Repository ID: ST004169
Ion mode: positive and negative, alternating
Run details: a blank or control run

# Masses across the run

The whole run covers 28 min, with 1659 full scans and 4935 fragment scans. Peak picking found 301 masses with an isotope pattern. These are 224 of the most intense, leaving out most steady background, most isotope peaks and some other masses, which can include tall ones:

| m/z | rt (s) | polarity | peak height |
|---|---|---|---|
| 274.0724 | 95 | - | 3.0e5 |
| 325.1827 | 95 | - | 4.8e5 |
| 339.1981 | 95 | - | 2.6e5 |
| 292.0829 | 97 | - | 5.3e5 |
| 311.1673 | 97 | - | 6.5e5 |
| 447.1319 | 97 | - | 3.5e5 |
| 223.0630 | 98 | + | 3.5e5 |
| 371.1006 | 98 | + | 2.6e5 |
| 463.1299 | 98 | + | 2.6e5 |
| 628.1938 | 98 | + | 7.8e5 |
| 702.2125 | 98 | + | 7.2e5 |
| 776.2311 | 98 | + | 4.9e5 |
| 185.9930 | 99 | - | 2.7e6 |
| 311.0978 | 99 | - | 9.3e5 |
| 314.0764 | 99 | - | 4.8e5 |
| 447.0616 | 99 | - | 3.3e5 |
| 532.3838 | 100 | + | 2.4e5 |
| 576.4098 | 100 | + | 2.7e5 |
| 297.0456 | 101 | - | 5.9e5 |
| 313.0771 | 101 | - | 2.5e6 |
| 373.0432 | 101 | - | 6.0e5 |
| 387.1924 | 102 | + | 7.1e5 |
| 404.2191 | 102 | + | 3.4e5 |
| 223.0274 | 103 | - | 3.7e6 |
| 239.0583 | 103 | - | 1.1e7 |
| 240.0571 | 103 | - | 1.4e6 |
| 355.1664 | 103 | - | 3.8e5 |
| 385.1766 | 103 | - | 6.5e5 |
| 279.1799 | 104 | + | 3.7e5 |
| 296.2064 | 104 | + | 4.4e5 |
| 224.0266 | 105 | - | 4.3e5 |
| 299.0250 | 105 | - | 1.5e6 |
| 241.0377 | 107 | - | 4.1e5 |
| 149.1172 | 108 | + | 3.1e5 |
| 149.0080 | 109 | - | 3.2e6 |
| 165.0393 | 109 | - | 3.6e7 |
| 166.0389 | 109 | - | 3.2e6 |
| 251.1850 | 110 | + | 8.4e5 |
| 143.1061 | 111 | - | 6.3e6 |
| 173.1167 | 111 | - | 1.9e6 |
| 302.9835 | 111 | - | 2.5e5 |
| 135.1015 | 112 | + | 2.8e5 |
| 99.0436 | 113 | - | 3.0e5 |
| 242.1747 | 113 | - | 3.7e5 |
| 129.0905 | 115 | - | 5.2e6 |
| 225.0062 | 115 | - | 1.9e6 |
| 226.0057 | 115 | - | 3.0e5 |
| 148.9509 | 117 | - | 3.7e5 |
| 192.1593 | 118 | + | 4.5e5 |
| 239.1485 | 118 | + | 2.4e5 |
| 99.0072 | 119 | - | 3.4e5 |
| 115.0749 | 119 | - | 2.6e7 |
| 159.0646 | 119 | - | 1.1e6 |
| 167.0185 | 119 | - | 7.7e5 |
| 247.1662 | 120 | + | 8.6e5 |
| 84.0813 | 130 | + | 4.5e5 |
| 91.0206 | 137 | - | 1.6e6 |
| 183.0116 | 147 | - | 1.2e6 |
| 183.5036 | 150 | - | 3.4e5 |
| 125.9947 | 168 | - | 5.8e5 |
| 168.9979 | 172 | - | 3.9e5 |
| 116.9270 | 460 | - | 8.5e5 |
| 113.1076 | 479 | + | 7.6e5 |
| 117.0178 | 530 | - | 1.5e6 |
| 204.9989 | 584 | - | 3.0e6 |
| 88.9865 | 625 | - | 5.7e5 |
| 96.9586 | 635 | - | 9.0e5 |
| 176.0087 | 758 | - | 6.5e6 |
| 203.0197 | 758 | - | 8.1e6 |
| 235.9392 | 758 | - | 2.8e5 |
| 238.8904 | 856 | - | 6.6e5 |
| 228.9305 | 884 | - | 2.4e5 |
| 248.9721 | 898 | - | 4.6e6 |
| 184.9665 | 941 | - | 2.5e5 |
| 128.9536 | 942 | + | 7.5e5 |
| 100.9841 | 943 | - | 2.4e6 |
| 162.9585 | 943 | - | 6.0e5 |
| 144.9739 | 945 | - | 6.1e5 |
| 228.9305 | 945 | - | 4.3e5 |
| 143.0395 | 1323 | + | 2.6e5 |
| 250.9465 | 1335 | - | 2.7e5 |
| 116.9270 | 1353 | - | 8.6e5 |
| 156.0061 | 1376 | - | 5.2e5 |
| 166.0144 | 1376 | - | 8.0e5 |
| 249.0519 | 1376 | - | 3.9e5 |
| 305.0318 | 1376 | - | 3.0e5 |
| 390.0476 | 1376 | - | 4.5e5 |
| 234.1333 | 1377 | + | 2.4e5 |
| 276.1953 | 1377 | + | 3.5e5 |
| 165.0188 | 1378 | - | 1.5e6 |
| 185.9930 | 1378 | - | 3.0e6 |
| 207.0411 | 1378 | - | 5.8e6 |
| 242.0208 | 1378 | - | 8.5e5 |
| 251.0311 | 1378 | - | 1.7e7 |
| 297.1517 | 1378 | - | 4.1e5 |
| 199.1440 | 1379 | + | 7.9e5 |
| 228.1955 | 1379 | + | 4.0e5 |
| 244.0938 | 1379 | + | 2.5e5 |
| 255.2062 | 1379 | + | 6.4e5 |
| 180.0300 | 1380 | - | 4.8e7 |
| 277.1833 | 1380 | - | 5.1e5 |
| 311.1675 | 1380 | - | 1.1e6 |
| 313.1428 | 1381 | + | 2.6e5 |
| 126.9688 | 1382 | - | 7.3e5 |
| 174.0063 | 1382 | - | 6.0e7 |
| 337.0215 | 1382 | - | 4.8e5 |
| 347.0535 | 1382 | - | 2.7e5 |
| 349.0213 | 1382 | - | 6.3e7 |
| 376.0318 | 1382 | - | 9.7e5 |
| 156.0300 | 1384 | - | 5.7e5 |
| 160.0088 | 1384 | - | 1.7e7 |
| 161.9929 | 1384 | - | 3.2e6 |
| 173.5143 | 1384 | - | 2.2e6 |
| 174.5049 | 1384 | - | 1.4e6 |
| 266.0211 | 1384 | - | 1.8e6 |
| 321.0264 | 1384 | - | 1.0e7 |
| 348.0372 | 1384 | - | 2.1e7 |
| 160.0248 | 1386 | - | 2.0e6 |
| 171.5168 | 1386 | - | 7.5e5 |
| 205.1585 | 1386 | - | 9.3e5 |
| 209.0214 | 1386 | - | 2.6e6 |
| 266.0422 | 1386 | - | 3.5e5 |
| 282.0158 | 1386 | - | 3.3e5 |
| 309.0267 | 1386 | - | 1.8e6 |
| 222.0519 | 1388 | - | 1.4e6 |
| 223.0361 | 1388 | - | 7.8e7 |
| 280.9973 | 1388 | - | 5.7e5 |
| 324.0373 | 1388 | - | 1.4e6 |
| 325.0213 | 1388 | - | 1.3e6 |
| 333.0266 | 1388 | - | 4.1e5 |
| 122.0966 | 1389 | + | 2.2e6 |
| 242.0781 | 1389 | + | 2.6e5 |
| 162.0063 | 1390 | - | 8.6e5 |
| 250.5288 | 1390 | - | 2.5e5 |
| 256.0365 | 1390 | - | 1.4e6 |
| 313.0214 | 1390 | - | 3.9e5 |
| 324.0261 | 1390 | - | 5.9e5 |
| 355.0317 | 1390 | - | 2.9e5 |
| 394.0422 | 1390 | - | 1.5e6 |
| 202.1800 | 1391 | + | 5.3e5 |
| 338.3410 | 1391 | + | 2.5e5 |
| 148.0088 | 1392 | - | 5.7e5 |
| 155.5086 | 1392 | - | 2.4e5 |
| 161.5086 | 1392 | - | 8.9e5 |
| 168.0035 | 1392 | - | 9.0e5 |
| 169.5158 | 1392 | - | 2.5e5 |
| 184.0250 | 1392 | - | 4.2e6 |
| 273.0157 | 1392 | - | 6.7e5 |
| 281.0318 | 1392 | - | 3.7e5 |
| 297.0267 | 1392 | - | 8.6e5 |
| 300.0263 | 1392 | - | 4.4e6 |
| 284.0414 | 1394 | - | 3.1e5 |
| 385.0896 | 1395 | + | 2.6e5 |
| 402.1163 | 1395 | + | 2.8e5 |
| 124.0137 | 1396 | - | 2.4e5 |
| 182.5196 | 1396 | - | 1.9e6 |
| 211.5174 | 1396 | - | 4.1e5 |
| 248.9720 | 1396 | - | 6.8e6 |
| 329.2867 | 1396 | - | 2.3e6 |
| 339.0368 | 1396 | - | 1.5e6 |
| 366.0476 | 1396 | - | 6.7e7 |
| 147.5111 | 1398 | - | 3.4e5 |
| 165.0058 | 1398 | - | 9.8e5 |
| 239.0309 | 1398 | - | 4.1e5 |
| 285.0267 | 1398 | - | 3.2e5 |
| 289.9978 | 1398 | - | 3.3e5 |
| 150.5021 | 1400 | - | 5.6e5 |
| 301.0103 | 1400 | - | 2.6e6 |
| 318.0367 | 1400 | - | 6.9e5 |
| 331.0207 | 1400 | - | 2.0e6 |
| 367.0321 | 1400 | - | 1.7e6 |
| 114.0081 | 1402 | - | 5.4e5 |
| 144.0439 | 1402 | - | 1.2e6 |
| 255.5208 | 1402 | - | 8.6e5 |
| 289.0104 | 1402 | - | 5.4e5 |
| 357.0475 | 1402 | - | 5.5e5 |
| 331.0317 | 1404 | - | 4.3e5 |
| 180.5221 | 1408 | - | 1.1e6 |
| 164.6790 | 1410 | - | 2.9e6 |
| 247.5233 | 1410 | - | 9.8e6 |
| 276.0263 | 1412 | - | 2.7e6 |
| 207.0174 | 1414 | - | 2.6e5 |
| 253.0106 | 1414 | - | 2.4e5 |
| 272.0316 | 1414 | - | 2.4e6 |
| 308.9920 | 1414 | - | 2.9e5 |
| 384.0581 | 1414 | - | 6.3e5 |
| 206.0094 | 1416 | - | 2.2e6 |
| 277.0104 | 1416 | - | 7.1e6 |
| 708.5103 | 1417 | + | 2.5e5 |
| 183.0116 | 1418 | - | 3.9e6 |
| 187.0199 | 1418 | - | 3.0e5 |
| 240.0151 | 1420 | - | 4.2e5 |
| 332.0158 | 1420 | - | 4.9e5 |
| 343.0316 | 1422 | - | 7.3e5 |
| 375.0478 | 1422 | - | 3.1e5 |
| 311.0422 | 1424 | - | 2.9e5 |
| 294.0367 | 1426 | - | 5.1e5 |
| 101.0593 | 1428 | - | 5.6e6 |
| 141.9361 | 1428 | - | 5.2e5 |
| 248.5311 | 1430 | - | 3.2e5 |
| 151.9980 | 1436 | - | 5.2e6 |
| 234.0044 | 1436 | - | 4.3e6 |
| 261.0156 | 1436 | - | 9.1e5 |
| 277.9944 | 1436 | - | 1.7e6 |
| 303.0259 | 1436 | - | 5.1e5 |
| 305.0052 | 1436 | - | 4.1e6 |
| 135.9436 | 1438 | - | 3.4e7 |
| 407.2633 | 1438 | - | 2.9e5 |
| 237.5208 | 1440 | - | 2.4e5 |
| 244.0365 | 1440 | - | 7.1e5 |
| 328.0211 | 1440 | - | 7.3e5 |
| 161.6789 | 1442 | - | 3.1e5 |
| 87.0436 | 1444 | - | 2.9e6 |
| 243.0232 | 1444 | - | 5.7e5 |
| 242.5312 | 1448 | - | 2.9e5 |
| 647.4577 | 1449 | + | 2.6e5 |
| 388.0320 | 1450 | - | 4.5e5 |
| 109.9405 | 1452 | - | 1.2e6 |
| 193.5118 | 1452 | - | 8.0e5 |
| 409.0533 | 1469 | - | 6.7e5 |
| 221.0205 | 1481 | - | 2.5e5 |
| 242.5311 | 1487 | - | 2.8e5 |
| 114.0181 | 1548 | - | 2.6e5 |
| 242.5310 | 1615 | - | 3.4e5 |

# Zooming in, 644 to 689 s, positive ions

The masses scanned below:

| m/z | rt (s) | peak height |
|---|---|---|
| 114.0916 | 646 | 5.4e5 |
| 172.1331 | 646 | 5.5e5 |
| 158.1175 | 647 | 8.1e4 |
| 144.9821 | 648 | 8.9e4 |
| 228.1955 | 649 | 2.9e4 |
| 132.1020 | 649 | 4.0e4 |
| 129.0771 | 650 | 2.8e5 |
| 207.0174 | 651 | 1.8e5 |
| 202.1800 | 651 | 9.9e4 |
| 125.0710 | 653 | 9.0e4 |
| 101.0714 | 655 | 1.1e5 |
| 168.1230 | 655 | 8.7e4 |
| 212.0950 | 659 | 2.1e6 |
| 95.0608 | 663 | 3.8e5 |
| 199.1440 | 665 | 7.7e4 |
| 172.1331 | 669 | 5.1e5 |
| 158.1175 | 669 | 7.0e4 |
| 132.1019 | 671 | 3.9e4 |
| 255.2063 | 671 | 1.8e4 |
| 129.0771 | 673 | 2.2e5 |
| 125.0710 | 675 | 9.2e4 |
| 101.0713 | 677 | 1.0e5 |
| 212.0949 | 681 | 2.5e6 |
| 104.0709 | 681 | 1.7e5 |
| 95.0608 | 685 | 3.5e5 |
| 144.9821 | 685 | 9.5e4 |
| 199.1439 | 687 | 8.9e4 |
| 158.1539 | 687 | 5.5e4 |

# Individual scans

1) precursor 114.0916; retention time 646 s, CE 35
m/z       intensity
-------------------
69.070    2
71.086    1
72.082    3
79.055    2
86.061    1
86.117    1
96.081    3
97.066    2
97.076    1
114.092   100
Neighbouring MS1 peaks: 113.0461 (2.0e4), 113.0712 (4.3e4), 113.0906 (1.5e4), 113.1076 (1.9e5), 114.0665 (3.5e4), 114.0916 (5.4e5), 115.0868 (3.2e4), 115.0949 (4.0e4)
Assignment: [M+H]+ of C6H11NO; best candidate, uncertain: Caprolactam, OC1=NCCCCC1. A better scan would help confirm this.
Ranked candidates for C6H11NO [M+H]+:
Caprolactam, OC1=NCCCCC1 (0.67)
none of these (0.33)
Annotated peaks:
114.092 C6H12NO+ (precursor)
97.066 C6H9O+ (loss of NH3)
96.081 C6H10N+ (loss of H2O)
86.061 C4H8NO+ (loss of C2H4)
79.055 C6H7+ (loss of H2O + NH3)
72.082 C4H10N+ (loss of C2H2O)
71.086 C5H11+ (loss of HNCO)
69.070 C5H9+ (loss of CH3NO)

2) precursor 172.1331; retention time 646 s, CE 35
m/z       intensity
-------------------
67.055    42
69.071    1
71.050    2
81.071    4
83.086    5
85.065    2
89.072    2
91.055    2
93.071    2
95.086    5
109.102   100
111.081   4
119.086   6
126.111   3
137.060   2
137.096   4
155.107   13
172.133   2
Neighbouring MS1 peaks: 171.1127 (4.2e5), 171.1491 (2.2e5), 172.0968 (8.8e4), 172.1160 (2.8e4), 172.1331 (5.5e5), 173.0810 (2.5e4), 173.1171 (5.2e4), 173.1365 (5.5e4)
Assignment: Composition C9H18NO2+; not identified further.
Annotated peaks:
172.133 C9H18NO2+ (precursor)
155.107 C9H15O2+ (loss of NH3)
137.096 C9H13O+ (loss of H2O + NH3)
119.086 C9H11+ (loss of 2 H2O + NH3)
109.102 C8H13+ (loss of CH5NO2)
95.086 C7H11+ (loss of C2H7NO2)
83.086 C6H11+ (loss of C3H7NO2)
67.055 C5H7+

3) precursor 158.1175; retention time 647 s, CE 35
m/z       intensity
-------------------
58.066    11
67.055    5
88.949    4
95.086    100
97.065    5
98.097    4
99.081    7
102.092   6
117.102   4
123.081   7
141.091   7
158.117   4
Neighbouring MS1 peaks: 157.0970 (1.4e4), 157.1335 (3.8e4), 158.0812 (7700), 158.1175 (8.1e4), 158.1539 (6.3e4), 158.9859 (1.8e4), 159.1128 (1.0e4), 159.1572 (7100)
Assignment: Composition C8H16NO2+; not identified further.
Ranked candidates for C8H15NO2 [M+H]+:
tranexamic acid, NCC1CCC(C(=O)O)CC1 (0.25)
none of these (0.75)
Annotated peaks:
158.117 C8H16NO2+ (precursor)
141.091 C8H13O2+ (loss of NH3)
123.081 C8H11O+ (loss of H2O + NH3)
99.081 C6H11O+ (loss of C2H5NO)
97.065 C6H9O+ (loss of C2H7NO)
95.086 C7H11+ (loss of CH5NO2)
67.055 C5H7+ (loss of C3H9NO2)

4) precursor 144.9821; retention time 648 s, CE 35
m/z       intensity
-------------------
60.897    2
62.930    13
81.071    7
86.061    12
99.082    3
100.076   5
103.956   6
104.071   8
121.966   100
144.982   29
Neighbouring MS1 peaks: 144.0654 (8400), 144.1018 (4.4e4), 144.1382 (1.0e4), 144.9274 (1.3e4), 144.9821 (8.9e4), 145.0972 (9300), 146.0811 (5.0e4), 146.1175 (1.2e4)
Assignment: Likely inorganic or metal-containing ion.

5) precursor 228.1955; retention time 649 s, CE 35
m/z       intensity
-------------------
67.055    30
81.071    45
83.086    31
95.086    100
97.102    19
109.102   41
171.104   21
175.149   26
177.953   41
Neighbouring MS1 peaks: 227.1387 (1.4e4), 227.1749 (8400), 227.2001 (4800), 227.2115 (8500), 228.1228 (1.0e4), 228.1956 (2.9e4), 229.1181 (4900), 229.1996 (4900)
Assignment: Composition C13H26NO2+; not identified further.
Annotated peaks:
175.149 C13H19+ (loss of 2 H2O + NH3)
109.102 C8H13+
97.102 C7H13+
95.086 C7H11+
83.086 C6H11+
81.071 C6H9+
67.055 C5H7+

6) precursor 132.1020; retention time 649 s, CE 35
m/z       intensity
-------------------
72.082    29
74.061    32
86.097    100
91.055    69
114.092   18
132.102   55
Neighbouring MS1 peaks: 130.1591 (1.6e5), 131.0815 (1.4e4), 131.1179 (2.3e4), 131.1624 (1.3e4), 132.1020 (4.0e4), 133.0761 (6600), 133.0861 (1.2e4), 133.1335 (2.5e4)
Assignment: Ion C6H14NO2+, likely [M+H]+ of C6H13NO2; structure open.
Annotated peaks:
132.102 C6H14NO2+ (precursor)
114.092 C6H12NO+ (loss of H2O)
86.097 C5H12N+ (loss of CH2O2)
74.061 C3H8NO+ (loss of C3H6O)
72.082 C4H10N+ (loss of C2H4O2)

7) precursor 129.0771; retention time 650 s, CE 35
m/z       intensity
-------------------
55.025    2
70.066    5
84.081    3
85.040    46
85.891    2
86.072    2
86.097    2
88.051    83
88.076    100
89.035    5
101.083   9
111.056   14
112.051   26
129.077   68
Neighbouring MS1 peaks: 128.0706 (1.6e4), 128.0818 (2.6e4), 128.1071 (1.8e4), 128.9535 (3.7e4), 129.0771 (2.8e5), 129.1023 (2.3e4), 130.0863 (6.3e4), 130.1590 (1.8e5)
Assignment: Composition C4H9N4O+; not identified further.
Annotated peaks:
129.077 C4H9N4O+ (precursor)
112.051 C4H6N3O+ (loss of NH3)
85.040 C3H5N2O+ (loss of CH4N2)

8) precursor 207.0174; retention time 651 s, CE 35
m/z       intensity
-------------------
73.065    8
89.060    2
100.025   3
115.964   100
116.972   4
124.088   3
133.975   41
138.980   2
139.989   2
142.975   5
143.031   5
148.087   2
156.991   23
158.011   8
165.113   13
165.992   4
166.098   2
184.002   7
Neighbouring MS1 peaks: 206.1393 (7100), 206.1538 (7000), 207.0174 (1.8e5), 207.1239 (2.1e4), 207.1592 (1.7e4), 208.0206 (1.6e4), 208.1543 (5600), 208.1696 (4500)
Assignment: Likely inorganic or metal-containing ion.

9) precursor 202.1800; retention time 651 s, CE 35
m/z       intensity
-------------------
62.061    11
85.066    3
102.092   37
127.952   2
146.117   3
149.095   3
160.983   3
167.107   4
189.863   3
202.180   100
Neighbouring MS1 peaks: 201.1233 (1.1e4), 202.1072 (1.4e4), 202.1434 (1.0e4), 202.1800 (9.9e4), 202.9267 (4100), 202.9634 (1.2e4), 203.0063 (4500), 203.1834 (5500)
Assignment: [M+H]+ of C11H23NO2; a weak lead is 4-Hydroxy-1-(2-hydroxyethyl)-2,2,6,6-tetramethylpiperidine, CC1(C)CC(O)CC(C)(C)N1CCO or something close to it. Class: Piperidines.
Ranked candidates for C11H23NO2 [M+H]+:
4-Hydroxy-1-(2-hydroxyethyl)-2,2,6,6-tetramethylpiperidine, CC1(C)CC(O)CC(C)(C)N1CCO (0.38)
1-(2-hydroxyethyl)-2,2,5,6-tetramethylpiperidin-4-ol, CC1C(O)CC(C)(C)N(CCO)C1C (0.04)
1-(2-hydroxyethyl)-2,2,5,5-tetramethylpiperidin-4-ol, CC1(C)CN(CCO)C(C)(C)CC1O (0.04)
none of these (0.54)
Annotated peaks:
202.180 C11H24NO2+ (precursor)
146.117 C7H16NO2+ (loss of C4H8)
102.092 C5H12NO+
85.066 C5H9O+
62.061 C2H8NO+

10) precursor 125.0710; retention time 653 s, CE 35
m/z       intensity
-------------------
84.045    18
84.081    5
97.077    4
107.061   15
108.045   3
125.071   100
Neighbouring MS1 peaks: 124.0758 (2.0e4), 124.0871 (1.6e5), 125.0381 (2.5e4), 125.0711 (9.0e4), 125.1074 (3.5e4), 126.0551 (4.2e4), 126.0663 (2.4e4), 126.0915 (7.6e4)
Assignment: Composition C6H9N2O+; not identified further.
Annotated peaks:
125.071 C6H9N2O+ (precursor)
108.045 C6H6NO+ (loss of NH3)
107.061 C6H7N2+ (loss of H2O)
97.077 C5H9N2+ (loss of CO)
84.045 C4H6NO+ (loss of C2H3N)

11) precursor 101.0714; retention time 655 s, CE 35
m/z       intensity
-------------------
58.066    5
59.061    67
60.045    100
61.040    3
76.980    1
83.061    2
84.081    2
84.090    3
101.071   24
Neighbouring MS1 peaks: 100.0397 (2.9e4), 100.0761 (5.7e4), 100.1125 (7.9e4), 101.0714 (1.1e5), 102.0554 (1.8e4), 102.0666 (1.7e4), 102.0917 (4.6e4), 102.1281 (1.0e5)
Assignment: Composition C4H9N2O+; not identified further.
Annotated peaks:
101.071 C4H9N2O+ (precursor)
60.045 C2H6NO+ (loss of C2H3N)
59.061 C2H7N2+ (loss of C2H2O)
58.066 C3H8N+ (loss of HNCO)

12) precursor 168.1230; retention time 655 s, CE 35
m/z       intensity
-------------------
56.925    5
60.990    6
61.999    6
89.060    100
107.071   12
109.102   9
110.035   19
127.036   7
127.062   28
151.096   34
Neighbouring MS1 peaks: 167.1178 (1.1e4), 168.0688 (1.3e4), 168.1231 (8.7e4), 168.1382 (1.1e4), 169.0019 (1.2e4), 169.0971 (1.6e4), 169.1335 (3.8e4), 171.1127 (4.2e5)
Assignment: [M+NH4]+ of C6H14O4; a weak lead is Triethylene glycol, OCCOCCOCCO or something close to it.
Ranked candidates for C6H14O4 [M+NH4]+:
Triethylene glycol, OCCOCCOCCO (0.49)
none of these (0.51)
Annotated peaks:
151.096 C6H15O4+ (loss of NH3)
107.071 C4H11O3+ (loss of C2H7NO)
89.060 C4H9O2+

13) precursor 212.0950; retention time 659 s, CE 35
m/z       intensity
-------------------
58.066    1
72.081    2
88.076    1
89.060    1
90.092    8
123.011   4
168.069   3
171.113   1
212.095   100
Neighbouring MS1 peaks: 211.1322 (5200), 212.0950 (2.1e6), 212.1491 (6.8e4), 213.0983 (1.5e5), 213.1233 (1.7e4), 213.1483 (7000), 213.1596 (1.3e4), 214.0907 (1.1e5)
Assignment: Composition C7H18NO4S+; not identified further.
Annotated peaks:
212.095 C7H18NO4S+ (precursor)
168.069 C5H14NO3S+ (loss of C2H4O)
123.011 C3H7O3S+ (loss of C4H11NO)
90.092 C4H12NO+
89.060 C4H9O2+
88.076 C4H10NO+
72.081 C4H10N+
58.066 C3H8N+

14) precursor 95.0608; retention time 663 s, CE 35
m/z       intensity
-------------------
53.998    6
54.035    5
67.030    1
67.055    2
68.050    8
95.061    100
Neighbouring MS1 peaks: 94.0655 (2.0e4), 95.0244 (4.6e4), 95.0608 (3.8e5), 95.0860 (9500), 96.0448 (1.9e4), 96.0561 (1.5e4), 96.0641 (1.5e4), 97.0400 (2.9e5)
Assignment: Composition C5H7N2+; not identified further.
Annotated peaks:
95.061 C5H7N2+ (precursor)
68.050 C4H6N+ (loss of HCN)
67.030 C3H3N2+ (loss of C2H4)
54.035 C3H4N+ (loss of C2H3N)

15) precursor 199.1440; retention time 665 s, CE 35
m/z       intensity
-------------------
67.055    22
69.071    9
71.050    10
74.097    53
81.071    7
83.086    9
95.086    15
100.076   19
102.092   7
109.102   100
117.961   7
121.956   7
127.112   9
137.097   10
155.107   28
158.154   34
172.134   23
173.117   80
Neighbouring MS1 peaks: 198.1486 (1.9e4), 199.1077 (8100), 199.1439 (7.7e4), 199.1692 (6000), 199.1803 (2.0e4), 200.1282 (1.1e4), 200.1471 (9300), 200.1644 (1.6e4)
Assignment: Composition C10H19N2O2+; not identified further.
Annotated peaks:
172.134 C9H18NO2+ (loss of HCN)
155.107 C9H15O2+ (loss of CH4N2)
137.097 C9H13O+ (loss of CH6N2O)
127.112 C8H15O+ (loss of C2H4N2O)
109.102 C8H13+ (loss of C2H6N2O2)
102.092 C5H12NO+ (loss of C5H7NO)
100.076 C5H10NO+ (loss of C5H9NO)
95.086 C7H11+
83.086 C6H11+
81.071 C6H9+
74.097 C4H12N+
71.050 C4H7O+
69.071 C5H9+
67.055 C5H7+

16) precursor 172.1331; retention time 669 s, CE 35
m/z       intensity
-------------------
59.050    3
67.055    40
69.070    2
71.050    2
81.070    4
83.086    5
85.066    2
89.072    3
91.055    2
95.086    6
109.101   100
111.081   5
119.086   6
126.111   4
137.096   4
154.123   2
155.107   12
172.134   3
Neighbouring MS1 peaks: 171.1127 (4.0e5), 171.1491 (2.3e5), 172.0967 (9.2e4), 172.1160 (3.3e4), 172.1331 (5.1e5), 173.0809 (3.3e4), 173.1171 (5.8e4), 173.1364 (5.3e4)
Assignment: Composition C9H18NO2+; not identified further.
Annotated peaks:
172.134 C9H18NO2+ (precursor)
155.107 C9H15O2+ (loss of NH3)
137.096 C9H13O+ (loss of H2O + NH3)
119.086 C9H11+ (loss of 2 H2O + NH3)
111.081 C7H11O+ (loss of C2H7NO)
109.101 C8H13+ (loss of CH5NO2)
95.086 C7H11+ (loss of C2H7NO2)
83.086 C6H11+ (loss of C3H7NO2)
81.070 C6H9+ (loss of C3H9NO2)
67.055 C5H7+

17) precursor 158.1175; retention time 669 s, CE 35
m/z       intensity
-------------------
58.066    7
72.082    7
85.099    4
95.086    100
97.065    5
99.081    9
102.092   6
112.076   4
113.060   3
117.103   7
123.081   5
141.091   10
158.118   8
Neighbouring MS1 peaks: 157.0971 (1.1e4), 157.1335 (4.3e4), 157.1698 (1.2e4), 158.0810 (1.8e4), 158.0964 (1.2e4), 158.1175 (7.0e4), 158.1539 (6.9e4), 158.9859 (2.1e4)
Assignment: Composition C8H16NO2+; not identified further.
Ranked candidates for C8H15NO2 [M+H]+:
tranexamic acid, NCC1CCC(C(=O)O)CC1 (0.25)
none of these (0.75)
Annotated peaks:
158.118 C8H16NO2+ (precursor)
141.091 C8H13O2+ (loss of NH3)
123.081 C8H11O+ (loss of H2O + NH3)
99.081 C6H11O+ (loss of C2H5NO)
97.065 C6H9O+ (loss of C2H7NO)
95.086 C7H11+ (loss of CH5NO2)

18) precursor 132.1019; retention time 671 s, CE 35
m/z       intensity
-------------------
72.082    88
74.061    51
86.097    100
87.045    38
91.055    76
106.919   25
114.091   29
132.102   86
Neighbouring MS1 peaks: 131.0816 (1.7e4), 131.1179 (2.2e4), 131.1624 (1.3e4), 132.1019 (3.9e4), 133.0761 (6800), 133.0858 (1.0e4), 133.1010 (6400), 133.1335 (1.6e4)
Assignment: Composition C6H14NO2+; not identified further.
Annotated peaks:
132.102 C6H14NO2+ (precursor)
114.091 C6H12NO+ (loss of H2O)
87.045 C4H7O2+ (loss of C2H7N)
86.097 C5H12N+ (loss of CH2O2)
74.061 C3H8NO+ (loss of C3H6O)
72.082 C4H10N+ (loss of C2H4O2)

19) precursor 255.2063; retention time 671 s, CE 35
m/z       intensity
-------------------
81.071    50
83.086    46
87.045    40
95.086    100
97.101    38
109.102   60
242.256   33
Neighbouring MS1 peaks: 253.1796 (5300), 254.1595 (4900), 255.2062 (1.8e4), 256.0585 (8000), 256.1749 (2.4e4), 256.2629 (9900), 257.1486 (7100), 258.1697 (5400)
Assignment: Ion formula probably C14H27N2O2+.
Annotated peaks:
109.102 C8H13+
97.101 C7H13+
95.086 C7H11+
87.045 C4H7O2+
83.086 C6H11+
81.071 C6H9+

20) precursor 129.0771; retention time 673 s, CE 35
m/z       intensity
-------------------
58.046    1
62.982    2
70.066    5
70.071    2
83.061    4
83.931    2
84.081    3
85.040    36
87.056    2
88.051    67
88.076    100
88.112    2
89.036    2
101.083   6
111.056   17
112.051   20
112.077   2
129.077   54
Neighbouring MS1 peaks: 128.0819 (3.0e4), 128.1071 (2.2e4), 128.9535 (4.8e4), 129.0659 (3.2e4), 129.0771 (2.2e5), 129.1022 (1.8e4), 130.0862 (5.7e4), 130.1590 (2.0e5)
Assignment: Composition C4H9N4O+; not identified further.
Annotated peaks:
129.077 C4H9N4O+ (precursor)
112.051 C4H6N3O+ (loss of NH3)
85.040 C3H5N2O+ (loss of CH4N2)

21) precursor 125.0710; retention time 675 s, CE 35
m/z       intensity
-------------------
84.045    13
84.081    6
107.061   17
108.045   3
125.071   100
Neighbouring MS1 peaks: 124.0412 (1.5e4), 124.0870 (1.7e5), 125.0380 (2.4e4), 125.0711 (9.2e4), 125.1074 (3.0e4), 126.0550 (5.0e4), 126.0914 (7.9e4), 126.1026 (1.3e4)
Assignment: Composition C6H9N2O+; not identified further.
Annotated peaks:
125.071 C6H9N2O+ (precursor)
108.045 C6H6NO+ (loss of NH3)
107.061 C6H7N2+ (loss of H2O)
84.045 C4H6NO+ (loss of C2H3N)

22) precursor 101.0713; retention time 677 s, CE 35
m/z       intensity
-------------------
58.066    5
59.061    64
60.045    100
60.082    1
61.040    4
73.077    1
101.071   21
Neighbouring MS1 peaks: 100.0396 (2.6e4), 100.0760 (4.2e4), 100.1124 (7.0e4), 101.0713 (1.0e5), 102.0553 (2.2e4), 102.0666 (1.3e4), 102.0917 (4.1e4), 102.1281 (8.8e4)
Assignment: Composition C4H9N2O+; not identified further.
Annotated peaks:
101.071 C4H9N2O+ (precursor)
60.045 C2H6NO+ (loss of C2H3N)
59.061 C2H7N2+ (loss of C2H2O)
58.066 C3H8N+ (loss of HNCO)

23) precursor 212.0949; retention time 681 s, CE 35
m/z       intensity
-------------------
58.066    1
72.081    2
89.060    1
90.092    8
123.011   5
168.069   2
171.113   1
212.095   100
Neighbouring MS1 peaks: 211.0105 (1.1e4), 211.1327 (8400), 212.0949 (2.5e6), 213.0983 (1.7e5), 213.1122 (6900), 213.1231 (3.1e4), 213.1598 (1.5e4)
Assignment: Composition C7H18NO4S+; not identified further. Class: Organic sulfonic acids and derivatives.
Annotated peaks:
212.095 C7H18NO4S+ (precursor)
168.069 C5H14NO3S+ (loss of C2H4O)
123.011 C3H7O3S+ (loss of C4H11NO)
90.092 C4H12NO+
89.060 C4H9O2+
72.081 C4H10N+
58.066 C3H8N+

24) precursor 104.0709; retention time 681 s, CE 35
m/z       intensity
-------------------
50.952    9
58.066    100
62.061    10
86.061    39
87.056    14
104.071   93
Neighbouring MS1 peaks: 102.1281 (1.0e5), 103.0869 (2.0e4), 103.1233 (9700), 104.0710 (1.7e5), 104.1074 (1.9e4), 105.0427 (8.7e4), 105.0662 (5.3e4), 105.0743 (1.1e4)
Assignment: Composition C4H10NO2+; not identified further.
Ranked candidates for C4H9NO2 [M+H]+:
2-(dimethylamino)-2-hydroxyacetaldehyde, CN(C)C(O)C=O (0.09)
3-amino-1-hydroxybutan-2-one, CC(N)C(=O)CO (0.05)
none of these (0.86)
Annotated peaks:
104.071 C4H10NO2+ (precursor)
86.061 C4H8NO+ (loss of H2O)
62.061 C2H8NO+ (loss of C2H2O)
58.066 C3H8N+ (loss of CH2O2)

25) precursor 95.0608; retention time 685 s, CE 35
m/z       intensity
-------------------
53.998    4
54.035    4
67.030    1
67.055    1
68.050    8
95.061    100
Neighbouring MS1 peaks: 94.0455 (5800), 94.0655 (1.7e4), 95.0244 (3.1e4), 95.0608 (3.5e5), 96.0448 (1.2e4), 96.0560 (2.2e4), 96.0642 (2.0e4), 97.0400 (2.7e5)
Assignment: Composition C5H7N2+; not identified further.
Annotated peaks:
95.061 C5H7N2+ (precursor)
68.050 C4H6N+ (loss of HCN)
67.030 C3H3N2+ (loss of C2H4)
54.035 C3H4N+ (loss of C2H3N)

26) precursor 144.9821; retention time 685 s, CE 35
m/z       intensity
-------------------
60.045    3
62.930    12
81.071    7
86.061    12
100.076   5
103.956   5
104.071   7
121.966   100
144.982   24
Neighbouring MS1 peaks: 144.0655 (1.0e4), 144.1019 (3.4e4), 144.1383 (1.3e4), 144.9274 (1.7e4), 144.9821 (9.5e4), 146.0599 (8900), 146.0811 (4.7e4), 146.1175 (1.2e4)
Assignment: Likely inorganic or metal-containing ion.

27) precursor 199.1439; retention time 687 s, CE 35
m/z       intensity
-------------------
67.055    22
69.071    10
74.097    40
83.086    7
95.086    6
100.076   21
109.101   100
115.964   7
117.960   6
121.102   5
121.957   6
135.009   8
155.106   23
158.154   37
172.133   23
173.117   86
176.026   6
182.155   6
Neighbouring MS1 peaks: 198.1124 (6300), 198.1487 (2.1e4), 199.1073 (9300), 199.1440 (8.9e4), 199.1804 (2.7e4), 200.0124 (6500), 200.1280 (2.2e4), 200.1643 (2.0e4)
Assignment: Composition C10H19N2O2+; not identified further.
Annotated peaks:
172.133 C9H18NO2+ (loss of HCN)
155.106 C9H15O2+ (loss of CH4N2)
121.102 C9H13+ (loss of CH6N2O2)
109.101 C8H13+ (loss of C2H6N2O2)
100.076 C5H10NO+ (loss of C5H9NO)
95.086 C7H11+
83.086 C6H11+
74.097 C4H12N+
69.071 C5H9+
67.055 C5H7+

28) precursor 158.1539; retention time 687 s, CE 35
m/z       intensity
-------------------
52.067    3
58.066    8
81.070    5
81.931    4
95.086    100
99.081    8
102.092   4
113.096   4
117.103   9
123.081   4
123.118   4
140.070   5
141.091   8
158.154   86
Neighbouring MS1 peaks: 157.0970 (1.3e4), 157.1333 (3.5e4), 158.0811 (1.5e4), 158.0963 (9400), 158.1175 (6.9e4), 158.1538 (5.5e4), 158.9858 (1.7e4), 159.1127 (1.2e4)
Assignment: Composition C9H20NO+; not identified further.
Annotated peaks:
158.154 C9H20NO+ (precursor)
123.118 C9H15+ (loss of H2O + NH3)
102.092 C5H12NO+ (loss of C4H8)
99.081 C6H11O+ (loss of C3H9N)
95.086 C7H11+
81.070 C6H9+
58.066 C3H8N+

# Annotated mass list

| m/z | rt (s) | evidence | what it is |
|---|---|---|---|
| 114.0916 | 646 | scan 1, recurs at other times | tentatively Caprolactam, C6H11NO [M+H]+, usually a lab contaminant (perhaps background, or a peak's tail) |
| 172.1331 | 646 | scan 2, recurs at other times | C9H18NO2+ (perhaps background, or a peak's tail) |
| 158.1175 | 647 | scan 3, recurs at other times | C8H16NO2+ (perhaps background, or a peak's tail) |
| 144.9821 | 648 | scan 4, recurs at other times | probably an inorganic or metal-containing ion (perhaps background, or a peak's tail) |
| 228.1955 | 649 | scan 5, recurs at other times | C13H26NO2+ (perhaps background, or a peak's tail) |
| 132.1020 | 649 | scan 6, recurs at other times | probably C6H13NO2 [M+H]+ (perhaps background, or a peak's tail) |
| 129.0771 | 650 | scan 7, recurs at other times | C4H9N4O+ (perhaps background, or a peak's tail) |
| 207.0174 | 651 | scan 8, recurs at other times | probably an inorganic or metal-containing ion (perhaps background, or a peak's tail) |
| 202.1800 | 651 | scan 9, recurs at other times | tentatively 4-Hydroxy-1-(2-hydroxyethyl)-2,2,6,6-tetramethylpiperidine or an isomer, C11H23NO2 [M+H]+, usually a lab contaminant (perhaps background, or a peak's tail) |
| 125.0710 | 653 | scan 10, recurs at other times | C6H9N2O+ (perhaps background, or a peak's tail) |
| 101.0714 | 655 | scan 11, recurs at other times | C4H9N2O+ (perhaps background, or a peak's tail) |
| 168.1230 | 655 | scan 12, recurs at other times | tentatively Triethylene glycol or an isomer, C6H14O4 [M+NH4]+, usually a lab contaminant (perhaps background, or a peak's tail) |
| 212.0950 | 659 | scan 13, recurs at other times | C7H18NO4S+ (perhaps background, or a peak's tail) |
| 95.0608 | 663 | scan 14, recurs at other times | C5H7N2+ (perhaps background, or a peak's tail) |
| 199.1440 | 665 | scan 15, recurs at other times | C10H19N2O2+ (perhaps background, or a peak's tail) |
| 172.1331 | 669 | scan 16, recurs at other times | C9H18NO2+ (perhaps background, or a peak's tail) |
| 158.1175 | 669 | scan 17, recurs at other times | C8H16NO2+ (perhaps background, or a peak's tail) |
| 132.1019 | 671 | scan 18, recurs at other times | C6H14NO2+ (perhaps background, or a peak's tail) |
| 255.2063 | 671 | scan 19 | tentatively C14H27N2O2+ |
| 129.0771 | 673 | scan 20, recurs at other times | C4H9N4O+ (perhaps background, or a peak's tail) |
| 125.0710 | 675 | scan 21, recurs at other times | C6H9N2O+ (perhaps background, or a peak's tail) |
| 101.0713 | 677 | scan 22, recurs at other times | C4H9N2O+ (perhaps background, or a peak's tail) |
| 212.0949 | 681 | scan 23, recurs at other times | C7H18NO4S+ (perhaps background, or a peak's tail) |
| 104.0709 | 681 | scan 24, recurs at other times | C4H10NO2+ (perhaps background, or a peak's tail) |
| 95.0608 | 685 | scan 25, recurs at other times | C5H7N2+ (perhaps background, or a peak's tail) |
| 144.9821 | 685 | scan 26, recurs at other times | probably an inorganic or metal-containing ion (perhaps background, or a peak's tail) |
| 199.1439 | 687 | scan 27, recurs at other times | C10H19N2O2+ (perhaps background, or a peak's tail) |
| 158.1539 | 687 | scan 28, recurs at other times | C9H20NO+ (perhaps background, or a peak's tail) |